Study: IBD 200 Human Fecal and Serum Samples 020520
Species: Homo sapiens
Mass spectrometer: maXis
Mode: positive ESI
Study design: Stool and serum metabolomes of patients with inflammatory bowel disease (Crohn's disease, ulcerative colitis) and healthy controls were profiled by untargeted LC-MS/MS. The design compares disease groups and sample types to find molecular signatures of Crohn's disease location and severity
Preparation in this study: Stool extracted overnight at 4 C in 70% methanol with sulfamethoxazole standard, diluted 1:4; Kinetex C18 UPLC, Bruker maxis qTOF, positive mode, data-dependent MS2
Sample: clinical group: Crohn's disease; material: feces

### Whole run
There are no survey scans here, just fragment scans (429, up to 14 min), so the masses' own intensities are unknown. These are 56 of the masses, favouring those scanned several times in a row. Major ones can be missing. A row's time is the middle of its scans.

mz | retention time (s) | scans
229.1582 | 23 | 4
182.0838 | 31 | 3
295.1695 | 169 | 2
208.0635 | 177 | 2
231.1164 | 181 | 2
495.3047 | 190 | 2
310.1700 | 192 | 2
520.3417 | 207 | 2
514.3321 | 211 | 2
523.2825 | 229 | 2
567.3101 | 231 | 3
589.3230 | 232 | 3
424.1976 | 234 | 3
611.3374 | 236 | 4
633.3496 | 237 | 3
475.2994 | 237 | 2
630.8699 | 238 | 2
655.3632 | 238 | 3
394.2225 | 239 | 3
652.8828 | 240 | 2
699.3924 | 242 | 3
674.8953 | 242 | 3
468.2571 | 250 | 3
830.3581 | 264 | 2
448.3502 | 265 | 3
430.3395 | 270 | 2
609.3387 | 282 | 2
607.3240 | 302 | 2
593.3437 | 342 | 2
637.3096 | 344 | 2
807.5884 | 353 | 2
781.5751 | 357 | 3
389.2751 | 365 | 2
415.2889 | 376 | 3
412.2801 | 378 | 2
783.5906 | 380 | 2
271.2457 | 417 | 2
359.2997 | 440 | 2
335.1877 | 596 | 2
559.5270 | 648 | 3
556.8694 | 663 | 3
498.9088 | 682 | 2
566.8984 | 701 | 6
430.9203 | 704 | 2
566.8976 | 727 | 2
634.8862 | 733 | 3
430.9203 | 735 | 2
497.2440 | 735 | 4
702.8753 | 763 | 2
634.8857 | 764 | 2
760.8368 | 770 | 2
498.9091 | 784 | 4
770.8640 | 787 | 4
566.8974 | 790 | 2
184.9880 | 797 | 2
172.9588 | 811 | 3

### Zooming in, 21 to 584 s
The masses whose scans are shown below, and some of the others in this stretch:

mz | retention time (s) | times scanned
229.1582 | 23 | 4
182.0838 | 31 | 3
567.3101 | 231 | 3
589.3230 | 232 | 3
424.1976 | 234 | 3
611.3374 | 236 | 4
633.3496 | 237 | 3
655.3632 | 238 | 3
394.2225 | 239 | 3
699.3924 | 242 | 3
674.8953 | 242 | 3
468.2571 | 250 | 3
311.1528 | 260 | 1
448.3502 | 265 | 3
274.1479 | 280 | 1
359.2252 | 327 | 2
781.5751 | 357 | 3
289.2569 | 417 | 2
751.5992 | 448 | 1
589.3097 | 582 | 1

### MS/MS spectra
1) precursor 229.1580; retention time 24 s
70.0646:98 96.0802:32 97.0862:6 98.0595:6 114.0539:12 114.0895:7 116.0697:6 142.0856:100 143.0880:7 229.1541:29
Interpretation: C11H21N2O3+; most likely C11H20N2O3 as [M+H]+. No structure assigned.
Fragment ions:
  229.1541 = precursor
  142.0856 = C7H12NO2+ loss of C4H9NO
  116.0697 = C5H10NO2+ loss of C6H11NO
  114.0895 = C6H12NO+ loss of C5H9NO2
  114.0539 = C5H8NO2+ loss of C6H13NO
  98.0595 = C5H8NO+ loss of C6H13NO2
  96.0802 = C6H10N+ loss of C5H11NO3
  70.0646 = C4H8N+ loss of C7H13NO3

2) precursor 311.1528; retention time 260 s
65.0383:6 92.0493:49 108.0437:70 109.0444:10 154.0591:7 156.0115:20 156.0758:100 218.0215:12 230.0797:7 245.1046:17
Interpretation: Best ion formula, uncertain: C19H20FN2O+. A better scan would help confirm this.
Fragment ions:
  245.1046 = C17H13N2+
  108.0437 = C6H6NO+

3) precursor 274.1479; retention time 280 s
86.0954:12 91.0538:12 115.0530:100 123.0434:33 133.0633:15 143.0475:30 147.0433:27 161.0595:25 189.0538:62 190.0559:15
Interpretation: Tentatively O=C(C=CC=Cc1ccc(O)c(O)c1)N1CCCCC1 (C16H19NO3, [M+H]+).
Fragment ions:
  189.0538 = C11H9O3+ loss of C5H11N
  161.0595 = C10H9O2+ loss of C6H11NO
  147.0433 = C9H7O2+ loss of C7H13NO
  143.0475 = C10H7O+ loss of C6H13NO2
  133.0633 = C9H9O+ loss of C7H11NO2
  123.0434 = C7H7O2+ loss of C9H13NO
  115.0530 = C9H7+ loss of C7H13NO3
  91.0538 = C7H7+ loss of C9H13NO3
  86.0954 = C5H12N+ loss of C11H8O3
Candidates for C16H19NO3 [M+H]+, with the chance of each:
  O=C(C=CC=Cc1ccc(O)c(O)c1)N1CCCCC1, p=0.63
  O=C(C=CC=Cc1cccc(O)c1O)N1CCCCC1 (in silico), p=0.03
  none of these, p=0.34

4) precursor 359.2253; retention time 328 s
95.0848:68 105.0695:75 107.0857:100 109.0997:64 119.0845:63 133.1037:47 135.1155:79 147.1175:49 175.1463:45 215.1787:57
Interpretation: Best ion formula, uncertain: C22H31O4+.
Fragment ions:
  215.1787 = C16H23+ loss of C6H8O4
  175.1463 = C13H19+ loss of C9H12O4
  147.1175 = C11H15+
  135.1155 = C10H15+
  119.0845 = C9H11+
  109.0997 = C8H13+
  107.0857 = C8H11+
  105.0695 = C8H9+
  95.0848 = C7H11+

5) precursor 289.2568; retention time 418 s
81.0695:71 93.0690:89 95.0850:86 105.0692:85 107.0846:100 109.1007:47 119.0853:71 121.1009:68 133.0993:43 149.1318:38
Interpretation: Best ion formula, uncertain: C20H33O+.
Fragment ions:
  149.1318 = C11H17+ loss of C9H16O
  133.0993 = C10H13+ loss of C10H20O
  121.1009 = C9H13+ loss of C11H20O
  119.0853 = C9H11+ loss of C11H22O
  109.1007 = C8H13+ loss of C12H20O
  107.0846 = C8H11+ loss of C12H22O
  105.0692 = C8H9+ loss of C12H24O
  95.0850 = C7H11+ loss of C13H22O
  93.0690 = C7H9+ loss of C13H24O
  81.0695 = C6H9+

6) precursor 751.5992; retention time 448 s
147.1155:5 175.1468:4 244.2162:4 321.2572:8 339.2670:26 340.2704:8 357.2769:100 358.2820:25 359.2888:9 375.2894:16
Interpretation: C48H79O6+; most likely C48H78O6 as [M+H]+. No structure assigned. Class: Steroids and steroid derivatives.
Fragment ions:
  375.2894 = C24H39O3+
  357.2769 = C24H37O2+
  339.2670 = C24H35O+
  321.2572 = C24H33+
  175.1468 = C13H19+
  147.1155 = C11H15+
Candidates for C48H78O6 [M+H]+, with the chance of each:
  CC(CCC(=O)O)C1CCC2C3CCC4CC(OC(=O)CCC(C)C5CCC6C7CC(O)C8CC(O)CCC8(C)C7CCC56C)CCC4(C)C3CCC12C, p=0.12
  CC(CCC(=O)OC1CCC2(C)C(CCC3C2CC(O)C2(C)C(C(C)CCC(=O)O)CCC32)C1)C1CCC2C3CCC4CC(O)CCC4(C)C3CCC12C, p=0.09
  CC(CCC(=O)O)C1CCC2C3CCC4CC(OC(=O)CCC(C)C5CCC6C7CCC8CC(O)CCC8(C)C7CC(O)C56C)CCC4(C)C3CCC12C, p=0.08
  CC(CCC(=O)OC1CCC2(C)C(C1)CC(O)C1C2CCC2(C)C(C(C)CCC(=O)O)CCC12)C1CCC2C3CCC4CC(O)CCC4(C)C3CCC12C (in silico), p=0.06
  CC(CCC(=O)O)C1CCC2C3CCC4CC(OC(=O)CCC(C)C5CCC6C7C(O)CC8CC(O)CCC8(C)C7CCC56C)CCC4(C)C3CCC12C, p=0.05
  none of these, p=0.60

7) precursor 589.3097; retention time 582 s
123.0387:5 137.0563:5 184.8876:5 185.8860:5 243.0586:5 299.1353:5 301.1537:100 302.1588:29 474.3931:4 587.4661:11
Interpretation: C33H41N4O6+; most likely C33H40N4O6 as [M+H]+. No structure assigned.
Fragment ions:
  243.0586 = C9H11N2O6+
  137.0563 = C3H9N2O4+
  123.0387 = C2H7N2O4+
Candidates for C33H40N4O6 [M+H]+, with the chance of each:
  CCC1=C(C)C(=Cc2[nH]c(Cc3[nH]c(C=C4NC(=O)C(CC)=C4C)c(C)c3CCC(=O)O)c(CCC(=O)O)c2C)NC1=O, p=0.25
  CCC1=C(C)C(=Cc2[nH]c(Cc3[nH]c(C=C4NC(=O)C(C)=C4CC)c(C)c3CCC(=O)O)c(CCC(=O)O)c2C)NC1=O, p=0.20
  CCC1=C(C)C(=O)N=C1Cc1[nH]c(Cc2[nH]c(CC3=NC(=O)C(C)=C3CC)c(C)c2CCC(=O)O)c(CCC(=O)O)c1C, p=0.06
  CCC1=C(C)C(=O)NC1=Cc1[nH]c(Cc2[nH]c(CC3=NC(=O)C(C)=C3CC)c(CCC(=O)O)c2C)c(C)c1CCC(=O)O, p=0.04
  none of these, p=0.45

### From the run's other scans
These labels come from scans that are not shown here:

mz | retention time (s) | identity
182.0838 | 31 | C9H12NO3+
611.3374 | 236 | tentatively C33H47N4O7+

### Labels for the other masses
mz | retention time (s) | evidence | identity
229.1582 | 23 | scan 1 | probably C11H20N2O3 [M+H]+
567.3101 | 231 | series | likely an ethoxylated polymer, one of a series with steps of C2H4O
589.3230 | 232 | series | likely an ethoxylated polymer, one of a series with steps of C2H4O
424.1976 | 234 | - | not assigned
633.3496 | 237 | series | likely an ethoxylated polymer, one of a series with steps of C2H4O
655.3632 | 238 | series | likely an ethoxylated polymer, one of a series with steps of C2H4O
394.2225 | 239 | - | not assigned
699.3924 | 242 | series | likely an ethoxylated polymer, one of a series with steps of C2H4O
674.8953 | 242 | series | likely an ethoxylated polymer, one of a series with steps of C2H4O
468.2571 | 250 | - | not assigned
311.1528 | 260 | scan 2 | tentatively C19H20FN2O+
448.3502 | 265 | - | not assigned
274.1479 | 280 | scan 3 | tentatively O=C(C=CC=Cc1ccc(O)c(O)c1)N1CCCCC1, C16H19NO3 [M+H]+
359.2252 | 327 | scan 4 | tentatively C22H31O4+
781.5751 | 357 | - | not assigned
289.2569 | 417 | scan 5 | tentatively C20H33O+
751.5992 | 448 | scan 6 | probably C48H78O6 [M+H]+
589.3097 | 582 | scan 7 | probably C33H40N4O6 [M+H]+